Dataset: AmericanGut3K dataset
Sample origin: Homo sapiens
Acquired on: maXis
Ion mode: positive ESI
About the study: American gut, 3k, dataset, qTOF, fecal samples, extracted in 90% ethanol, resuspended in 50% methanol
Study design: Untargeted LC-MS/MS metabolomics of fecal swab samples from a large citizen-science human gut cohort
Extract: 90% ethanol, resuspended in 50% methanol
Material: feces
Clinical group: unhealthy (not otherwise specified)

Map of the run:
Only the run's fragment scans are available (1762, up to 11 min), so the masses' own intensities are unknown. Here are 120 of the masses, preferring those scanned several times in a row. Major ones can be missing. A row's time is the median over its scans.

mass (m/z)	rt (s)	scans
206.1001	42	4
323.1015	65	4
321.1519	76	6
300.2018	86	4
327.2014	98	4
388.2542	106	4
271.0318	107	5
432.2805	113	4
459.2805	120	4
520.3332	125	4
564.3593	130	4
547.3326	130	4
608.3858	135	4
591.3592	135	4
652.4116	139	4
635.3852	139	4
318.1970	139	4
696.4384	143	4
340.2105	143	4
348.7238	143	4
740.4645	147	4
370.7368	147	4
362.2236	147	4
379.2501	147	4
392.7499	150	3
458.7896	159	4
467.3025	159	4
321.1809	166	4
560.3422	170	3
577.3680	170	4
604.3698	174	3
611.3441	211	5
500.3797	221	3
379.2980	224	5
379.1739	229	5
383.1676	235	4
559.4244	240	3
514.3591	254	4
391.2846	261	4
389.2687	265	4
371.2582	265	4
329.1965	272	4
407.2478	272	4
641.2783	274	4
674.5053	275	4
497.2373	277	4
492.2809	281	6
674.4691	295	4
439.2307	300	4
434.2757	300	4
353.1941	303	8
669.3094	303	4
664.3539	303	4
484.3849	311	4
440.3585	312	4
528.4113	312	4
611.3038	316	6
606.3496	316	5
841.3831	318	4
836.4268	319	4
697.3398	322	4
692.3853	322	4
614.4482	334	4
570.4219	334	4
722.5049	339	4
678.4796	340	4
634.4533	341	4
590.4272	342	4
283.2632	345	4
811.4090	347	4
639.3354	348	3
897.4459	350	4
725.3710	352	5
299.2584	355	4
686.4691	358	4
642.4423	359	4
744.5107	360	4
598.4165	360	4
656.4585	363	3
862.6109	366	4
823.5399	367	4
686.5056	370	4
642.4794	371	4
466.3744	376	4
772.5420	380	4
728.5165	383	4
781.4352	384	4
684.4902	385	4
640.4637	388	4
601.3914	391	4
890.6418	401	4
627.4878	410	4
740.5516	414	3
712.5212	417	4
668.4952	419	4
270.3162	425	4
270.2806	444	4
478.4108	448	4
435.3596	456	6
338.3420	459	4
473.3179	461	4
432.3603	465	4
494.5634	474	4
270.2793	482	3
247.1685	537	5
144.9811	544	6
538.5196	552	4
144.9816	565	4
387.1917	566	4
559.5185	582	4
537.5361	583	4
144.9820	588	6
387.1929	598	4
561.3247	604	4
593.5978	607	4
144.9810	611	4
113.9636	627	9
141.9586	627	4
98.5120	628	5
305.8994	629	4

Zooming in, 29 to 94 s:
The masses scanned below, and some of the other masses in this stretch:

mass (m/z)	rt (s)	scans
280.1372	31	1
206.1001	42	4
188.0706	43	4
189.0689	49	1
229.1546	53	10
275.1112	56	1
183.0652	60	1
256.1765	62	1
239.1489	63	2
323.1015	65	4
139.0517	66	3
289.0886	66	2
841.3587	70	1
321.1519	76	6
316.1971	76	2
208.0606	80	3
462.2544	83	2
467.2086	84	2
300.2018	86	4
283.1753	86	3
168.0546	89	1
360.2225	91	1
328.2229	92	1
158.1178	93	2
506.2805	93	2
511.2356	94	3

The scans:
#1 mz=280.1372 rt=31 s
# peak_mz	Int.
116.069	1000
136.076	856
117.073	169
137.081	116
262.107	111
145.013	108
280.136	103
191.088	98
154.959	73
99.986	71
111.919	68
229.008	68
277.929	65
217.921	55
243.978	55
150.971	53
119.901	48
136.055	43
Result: Ion C11H22NO7+, likely [M+H]+ of C11H21NO7; structure open. This scan alone may not settle the call. Estimated probability 0.73.
Peak formulas, by exact mass: 280.136 = precursor; 145.013 = C5H5O5+; 136.076 = C8H10NO+; 116.069 = C5H10NO2+
Possible structures for C11H21NO7 [M+H]+ (probability): N-(1-Deoxy-1-fructosyl)valine, CC(C)C(NCC1(O)OC(CO)C(O)C1O)C(=O)O, p=16%; CC(C)C(NCC(=O)C(O)C(O)C(O)CO)C(=O)O, p=9%; N-(1-deoxy-fructopyranos-1-yl)-valine betaine, CC(C)C(NCC1(O)OCC(O)C(O)C1O)C(=O)O, p=7%; CC(C)C(NC(C=O)C(O)C(O)C(O)CO)C(=O)O, p=5%; not listed, p=63%

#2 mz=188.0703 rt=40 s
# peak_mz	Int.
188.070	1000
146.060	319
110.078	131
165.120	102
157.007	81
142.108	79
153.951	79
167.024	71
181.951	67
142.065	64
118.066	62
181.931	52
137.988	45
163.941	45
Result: Ion formula C11H10NO2+; adduct and structure open.

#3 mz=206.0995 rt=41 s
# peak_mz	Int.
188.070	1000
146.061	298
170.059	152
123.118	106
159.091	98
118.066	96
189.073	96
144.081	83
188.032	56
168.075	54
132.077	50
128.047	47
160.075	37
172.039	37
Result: Fragments with one fitting formula: 144.081 C10H10N+, 118.066 C8H8N+. No confident formula. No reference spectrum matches.

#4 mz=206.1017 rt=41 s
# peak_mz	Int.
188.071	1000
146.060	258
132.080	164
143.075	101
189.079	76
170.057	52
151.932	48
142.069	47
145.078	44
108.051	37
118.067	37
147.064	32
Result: Best ion formula, uncertain: C8H16NO5+. This scan alone may not settle the call. Much of the strong signal is not assigned to this ion.

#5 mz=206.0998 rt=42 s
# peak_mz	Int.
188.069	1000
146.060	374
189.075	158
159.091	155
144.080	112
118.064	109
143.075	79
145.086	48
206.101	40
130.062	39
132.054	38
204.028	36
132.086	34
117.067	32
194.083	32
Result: Fragments with one fitting formula: 144.080 C10H10N+. No confident formula. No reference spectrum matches.

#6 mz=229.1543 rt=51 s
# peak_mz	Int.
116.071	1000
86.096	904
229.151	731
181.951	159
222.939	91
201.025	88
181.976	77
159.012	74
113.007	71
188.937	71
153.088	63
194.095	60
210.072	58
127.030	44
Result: Fragments with one fitting formula: 116.071 C5H10NO2+, 86.096 C5H12N+. Possible markers: 86.096 (leucine or isoleucine immonium). Ranked ion formulas (unconfirmed): C11H21N2O3+, score 0.21. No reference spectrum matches.

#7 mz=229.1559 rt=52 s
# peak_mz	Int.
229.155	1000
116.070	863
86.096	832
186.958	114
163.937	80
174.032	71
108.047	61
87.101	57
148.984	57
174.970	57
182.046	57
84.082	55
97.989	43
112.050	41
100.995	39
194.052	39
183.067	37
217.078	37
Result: Ion C11H21N2O3+, likely [M+H]+ of C11H20N2O3; structure open. This scan alone may not settle the call. Estimated probability 0.73.
Peak formulas, by exact mass: 229.155 = precursor; 116.070 = C5H10NO2+; 86.096 = C5H12N+; 84.082 = C5H10N+
Possible structures for C11H20N2O3 [M+H]+ (probability): Leucylproline, CC(C)CC(N)C(=O)N1CCCC1C(=O)O, p=26%; H-Ile-Pro-OH, CCC(C)C(N)C(=O)N1CCCC1C(=O)O, p=11%; not listed, p=63%

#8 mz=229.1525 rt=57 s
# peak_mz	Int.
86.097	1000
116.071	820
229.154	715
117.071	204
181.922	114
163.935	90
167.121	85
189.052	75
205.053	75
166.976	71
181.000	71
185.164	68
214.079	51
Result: Fragments with one fitting formula: 86.097 C5H12N+. Possible markers: 86.097 (leucine or isoleucine immonium). No confident formula. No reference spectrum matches.

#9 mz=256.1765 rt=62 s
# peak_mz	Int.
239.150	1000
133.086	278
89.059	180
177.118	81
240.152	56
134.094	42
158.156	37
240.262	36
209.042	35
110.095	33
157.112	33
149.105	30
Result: Losses from the precursor: NH3 to 239.150. No confident formula. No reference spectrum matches.

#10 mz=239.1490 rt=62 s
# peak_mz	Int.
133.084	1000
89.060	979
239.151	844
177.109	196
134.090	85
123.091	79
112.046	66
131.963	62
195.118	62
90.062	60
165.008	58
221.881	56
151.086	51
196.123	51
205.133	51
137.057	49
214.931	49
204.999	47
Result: Fragments with one fitting formula: 123.091 C7H11N2+, 89.060 C4H9O2+. Possible markers: 89.060 (polyethylene glycol unit). No confident formula. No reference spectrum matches.

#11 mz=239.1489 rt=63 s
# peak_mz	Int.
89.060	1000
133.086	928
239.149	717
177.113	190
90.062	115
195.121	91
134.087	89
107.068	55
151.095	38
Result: [M+H]+ of C10H22O6; best candidate, uncertain: pentaethylene glycol, OCCOCCOCCOCCOCCO. The call may need more than this one scan. Estimated probability 0.57.
Peak formulas, by exact mass: 239.149 = precursor; 89.060 = C4H9O2+
Possible structures for C10H22O6 [M+H]+ (probability): pentaethylene glycol, OCCOCCOCCOCCOCCO, p=57%; not listed, p=43%

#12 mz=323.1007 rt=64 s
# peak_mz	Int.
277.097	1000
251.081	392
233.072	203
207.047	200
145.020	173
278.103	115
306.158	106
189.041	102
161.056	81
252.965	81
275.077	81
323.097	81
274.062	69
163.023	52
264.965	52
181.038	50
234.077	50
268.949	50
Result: Reads as metal adduct ion. Estimated probability 0.51.

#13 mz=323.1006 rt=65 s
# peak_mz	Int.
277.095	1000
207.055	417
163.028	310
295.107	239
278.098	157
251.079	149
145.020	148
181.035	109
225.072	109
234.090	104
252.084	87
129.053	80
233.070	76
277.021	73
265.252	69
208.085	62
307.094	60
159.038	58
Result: Reads as metal adduct ion. Estimated probability 0.51.

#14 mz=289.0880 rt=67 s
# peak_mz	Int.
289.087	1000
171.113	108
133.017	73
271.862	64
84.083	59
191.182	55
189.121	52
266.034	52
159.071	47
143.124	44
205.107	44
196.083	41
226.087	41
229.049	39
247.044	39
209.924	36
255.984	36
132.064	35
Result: Fragments with one fitting formula: 132.064 C5H10NO3+. No confident formula. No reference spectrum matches.

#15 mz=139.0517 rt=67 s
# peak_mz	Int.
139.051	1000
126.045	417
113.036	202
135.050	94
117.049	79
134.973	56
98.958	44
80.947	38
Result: Ranked ion formulas (unconfirmed): C4H12O3P+, score 0.38. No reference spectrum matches.

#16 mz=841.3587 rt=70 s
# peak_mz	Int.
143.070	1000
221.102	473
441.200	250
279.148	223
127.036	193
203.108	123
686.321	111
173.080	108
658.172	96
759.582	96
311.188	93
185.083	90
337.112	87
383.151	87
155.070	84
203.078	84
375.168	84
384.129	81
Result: Fragments with one fitting formula: 143.070 C7H11O3+. No confident formula. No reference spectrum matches.

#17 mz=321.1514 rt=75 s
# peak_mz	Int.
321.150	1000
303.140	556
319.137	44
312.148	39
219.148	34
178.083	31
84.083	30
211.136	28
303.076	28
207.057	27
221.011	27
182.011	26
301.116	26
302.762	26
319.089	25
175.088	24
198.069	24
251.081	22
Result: Losses from the precursor: H2O to 303.140. No confident formula. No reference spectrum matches.

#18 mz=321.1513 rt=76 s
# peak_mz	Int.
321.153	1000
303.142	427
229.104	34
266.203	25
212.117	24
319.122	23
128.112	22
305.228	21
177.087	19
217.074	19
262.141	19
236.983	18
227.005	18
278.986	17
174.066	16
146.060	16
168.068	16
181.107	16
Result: No confident formula. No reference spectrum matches.

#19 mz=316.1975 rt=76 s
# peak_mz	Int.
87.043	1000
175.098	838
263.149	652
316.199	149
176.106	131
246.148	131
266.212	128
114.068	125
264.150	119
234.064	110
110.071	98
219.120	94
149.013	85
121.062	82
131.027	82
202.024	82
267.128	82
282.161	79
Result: Fragments with one fitting formula: 87.043 C4H7O2+. No confident formula. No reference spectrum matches.

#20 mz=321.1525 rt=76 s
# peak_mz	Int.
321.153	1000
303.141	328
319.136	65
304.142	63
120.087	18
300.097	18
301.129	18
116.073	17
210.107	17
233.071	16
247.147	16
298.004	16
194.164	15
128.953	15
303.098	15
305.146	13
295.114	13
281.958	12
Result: Losses from the precursor: H2O to 303.141. No confident formula. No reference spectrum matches.

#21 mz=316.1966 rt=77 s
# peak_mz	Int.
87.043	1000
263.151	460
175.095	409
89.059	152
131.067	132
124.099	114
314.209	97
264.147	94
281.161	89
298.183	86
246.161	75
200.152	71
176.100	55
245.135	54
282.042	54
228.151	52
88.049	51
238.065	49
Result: Fragments with one fitting formula: 89.059 C4H9O2+, 87.043 C4H7O2+. Possible markers: 89.059 (polyethylene glycol unit). No confident formula. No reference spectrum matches.

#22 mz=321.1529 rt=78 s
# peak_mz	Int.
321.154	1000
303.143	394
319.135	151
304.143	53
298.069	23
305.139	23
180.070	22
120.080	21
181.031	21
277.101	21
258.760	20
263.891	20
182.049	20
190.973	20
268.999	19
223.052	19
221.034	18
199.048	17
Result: Losses from the precursor: H2O to 303.143. Fragments with one fitting formula: 120.080 C8H10N+. No confident formula. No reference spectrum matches.

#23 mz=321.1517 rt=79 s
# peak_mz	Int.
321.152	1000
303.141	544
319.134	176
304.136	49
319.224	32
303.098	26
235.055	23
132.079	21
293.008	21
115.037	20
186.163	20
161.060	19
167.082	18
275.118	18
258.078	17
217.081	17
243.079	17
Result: Losses from the precursor: H2O to 303.141. No confident formula. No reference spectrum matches.

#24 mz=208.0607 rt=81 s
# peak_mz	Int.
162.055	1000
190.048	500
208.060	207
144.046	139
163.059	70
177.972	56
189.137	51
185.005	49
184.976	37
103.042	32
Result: Ion C10H10NO4+, likely [M+H]+ of C10H9NO4; structure open. This scan alone may not settle the call. Estimated probability 0.90.
Peak formulas, by exact mass: 208.060 = precursor; 190.048 = C10H8NO3+ loss of H2O; 162.055 = C9H8NO2+ loss of CH2O2
Possible structures for C10H9NO4 [M+H]+ (probability): 2-(6-hydroxy-2-oxo-1,3-dihydroindol-3-yl)acetic acid, O=C(O)CC1C(=O)Nc2cc(O)ccc21, p=11%; 2-(7-hydroxy-2-oxo-1,3-dihydroindol-3-yl)acetic acid, O=C(O)CC1C(=O)Nc2c(O)cccc21, p=5%; 2-(5-hydroxy-2-oxo-1,3-dihydroindol-3-yl)acetic acid, O=C(O)CC1C(=O)Nc2ccc(O)cc21 (in silico), p=5%; not listed, p=79%

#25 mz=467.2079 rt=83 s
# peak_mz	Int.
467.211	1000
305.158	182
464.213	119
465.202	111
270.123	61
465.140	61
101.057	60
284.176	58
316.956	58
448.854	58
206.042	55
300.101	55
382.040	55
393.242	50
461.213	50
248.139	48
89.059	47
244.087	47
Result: Fragments with one fitting formula: 89.059 C4H9O2+. Possible markers: 89.059 (polyethylene glycol unit). No confident formula. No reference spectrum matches.

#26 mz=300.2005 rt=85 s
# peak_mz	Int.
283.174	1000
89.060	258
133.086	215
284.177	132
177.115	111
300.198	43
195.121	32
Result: [M+NH4]+ of C12H26O7, probably Hexaethylene glycol, OCCOCCOCCOCCOCCOCCO. Estimated probability 0.77. Class: Organooxygen compounds.
Peak formulas, by exact mass: 300.198 = precursor; 283.174 = C12H27O7+ loss of NH3; 89.060 = C4H9O2+ (piece *CCOCCO)
Possible structures for C12H26O7 [M+NH4]+ (probability): Hexaethylene glycol, OCCOCCOCCOCCOCCOCCO, p=77%; not listed, p=23%

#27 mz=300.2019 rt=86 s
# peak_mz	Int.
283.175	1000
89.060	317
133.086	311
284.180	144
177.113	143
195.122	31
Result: [M+NH4]+ of C12H26O7, probably Hexaethylene glycol, OCCOCCOCCOCCOCCOCCO. Estimated probability 0.77. Class: Organooxygen compounds.
Peak formulas, by exact mass: 283.175 = C12H27O7+ loss of NH3; 89.060 = C4H9O2+ (piece *CCOCCO)
Possible structures for C12H26O7 [M+NH4]+ (probability): Hexaethylene glycol, OCCOCCOCCOCCOCCOCCO, p=77%; not listed, p=23%

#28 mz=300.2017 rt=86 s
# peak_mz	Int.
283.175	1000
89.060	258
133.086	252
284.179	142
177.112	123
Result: [M+NH4]+ of C12H26O7, probably Hexaethylene glycol, OCCOCCOCCOCCOCCOCCO. Estimated probability 0.77. Class: Organooxygen compounds.
Peak formulas, by exact mass: 283.175 = C12H27O7+ loss of NH3; 89.060 = C4H9O2+ (piece *CCOCCO)
Possible structures for C12H26O7 [M+NH4]+ (probability): Hexaethylene glycol, OCCOCCOCCOCCOCCOCCO, p=77%; not listed, p=23%

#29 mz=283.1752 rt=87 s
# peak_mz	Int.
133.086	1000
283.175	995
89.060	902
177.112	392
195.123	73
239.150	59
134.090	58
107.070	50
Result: Elutes with scan 26, and together they fit one molecule, C12H26O7, as [M+NH4]+ there and [M+H]+ here. Putatively Hexaethylene glycol (C12H26O7, [M+H]+): OCCOCCOCCOCCOCCOCCO. (Organooxygen compounds).
Peak formulas, by exact mass: 283.175 = precursor; 195.123 = C8H19O5+ (piece *OCCOCCOCCOCCO); 89.060 = C4H9O2+ (piece *CCOCCO)

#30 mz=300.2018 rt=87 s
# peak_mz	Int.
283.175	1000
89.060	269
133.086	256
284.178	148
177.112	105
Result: [M+NH4]+ of C12H26O7, probably Hexaethylene glycol, OCCOCCOCCOCCOCCOCCO. Estimated probability 0.77. Class: Organooxygen compounds.
Peak formulas, by exact mass: 283.175 = C12H27O7+ loss of NH3; 89.060 = C4H9O2+ (piece *CCOCCO)
Possible structures for C12H26O7 [M+NH4]+ (probability): Hexaethylene glycol, OCCOCCOCCOCCOCCOCCO, p=77%; not listed, p=23%

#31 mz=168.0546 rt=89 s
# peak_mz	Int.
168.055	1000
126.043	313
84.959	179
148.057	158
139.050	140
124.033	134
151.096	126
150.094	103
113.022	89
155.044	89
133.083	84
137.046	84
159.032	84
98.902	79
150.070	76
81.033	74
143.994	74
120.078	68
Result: Losses from the precursor: C2H2O to 126.043. No confident formula. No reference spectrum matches.

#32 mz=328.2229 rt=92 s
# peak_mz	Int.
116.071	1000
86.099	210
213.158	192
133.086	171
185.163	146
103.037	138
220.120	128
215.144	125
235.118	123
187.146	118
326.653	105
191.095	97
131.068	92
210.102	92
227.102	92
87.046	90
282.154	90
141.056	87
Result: Best ion formula, uncertain: C16H30N3O4+. Estimated probability 0.60.
Peak formulas, by exact mass: 235.118 = C13H17NO3+•; 227.102 = C10H15N2O4+; 213.158 = C11H21N2O2+; 116.071 = C5H10NO2+
Possible structures for C16H29N3O4 [M+H]+ (probability): Ile-Val-Pro, CCC(C)C(N)C(=O)NC(C(=O)N1CCCC1C(=O)O)C(C)C, p=14%; Leu-Val-Pro, CC(C)CC(N)C(=O)NC(C(=O)N1CCCC1C(=O)O)C(C)C, p=13%; Val-Leu-Pro, CC(C)CC(NC(=O)C(N)C(C)C)C(=O)N1CCCC1C(=O)O, p=7%; Val-Ile-Pro, CCC(C)C(NC(=O)C(N)C(C)C)C(=O)N1CCCC1C(=O)O, p=6%; not listed, p=60%

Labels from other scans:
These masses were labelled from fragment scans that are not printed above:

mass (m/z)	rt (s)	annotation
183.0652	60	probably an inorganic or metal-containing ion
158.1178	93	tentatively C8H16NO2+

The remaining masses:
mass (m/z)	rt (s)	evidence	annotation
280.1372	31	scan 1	probably C11H21NO7 [M+H]+
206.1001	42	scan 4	tentatively C8H16NO5+ (the spectrum may be mixed)
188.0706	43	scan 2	probably C11H10NO2+
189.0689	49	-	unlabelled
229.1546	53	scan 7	probably C11H20N2O3 [M+H]+
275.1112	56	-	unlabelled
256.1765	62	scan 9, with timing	probably [M+NH4]+ of the molecule that gives 239.1489 (tentatively pentaethylene glycol), usually a lab contaminant
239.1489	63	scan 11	tentatively pentaethylene glycol, C10H22O6 [M+H]+, usually a lab contaminant
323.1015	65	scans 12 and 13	probably a metal adduct ion
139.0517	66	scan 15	unlabelled
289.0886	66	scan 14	unlabelled
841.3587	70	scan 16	unlabelled
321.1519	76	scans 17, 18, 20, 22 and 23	unlabelled
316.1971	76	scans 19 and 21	unlabelled
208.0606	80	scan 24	probably C10H9NO4 [M+H]+
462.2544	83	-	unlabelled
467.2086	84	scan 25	unlabelled
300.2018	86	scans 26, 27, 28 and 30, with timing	probably [M+NH4]+ of the molecule that gives 283.1753 (putatively Hexaethylene glycol), usually a lab contaminant
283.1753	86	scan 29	putatively Hexaethylene glycol, C12H26O7 [M+H]+, usually a lab contaminant
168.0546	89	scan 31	unlabelled
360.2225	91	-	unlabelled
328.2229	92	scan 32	tentatively C16H30N3O4+
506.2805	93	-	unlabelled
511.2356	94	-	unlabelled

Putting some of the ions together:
- At 63 s, 2 masses probably come from one molecule, tentatively pentaethylene glycol (C10H22O6), usually a lab contaminant: 239.1489 [M+H]+ and 256.1765 [M+NH4]+.
- At 86 s, 2 masses probably come from one molecule, putatively Hexaethylene glycol (C12H26O7), usually a lab contaminant: 283.1753 [M+H]+ and 300.2018 [M+NH4]+.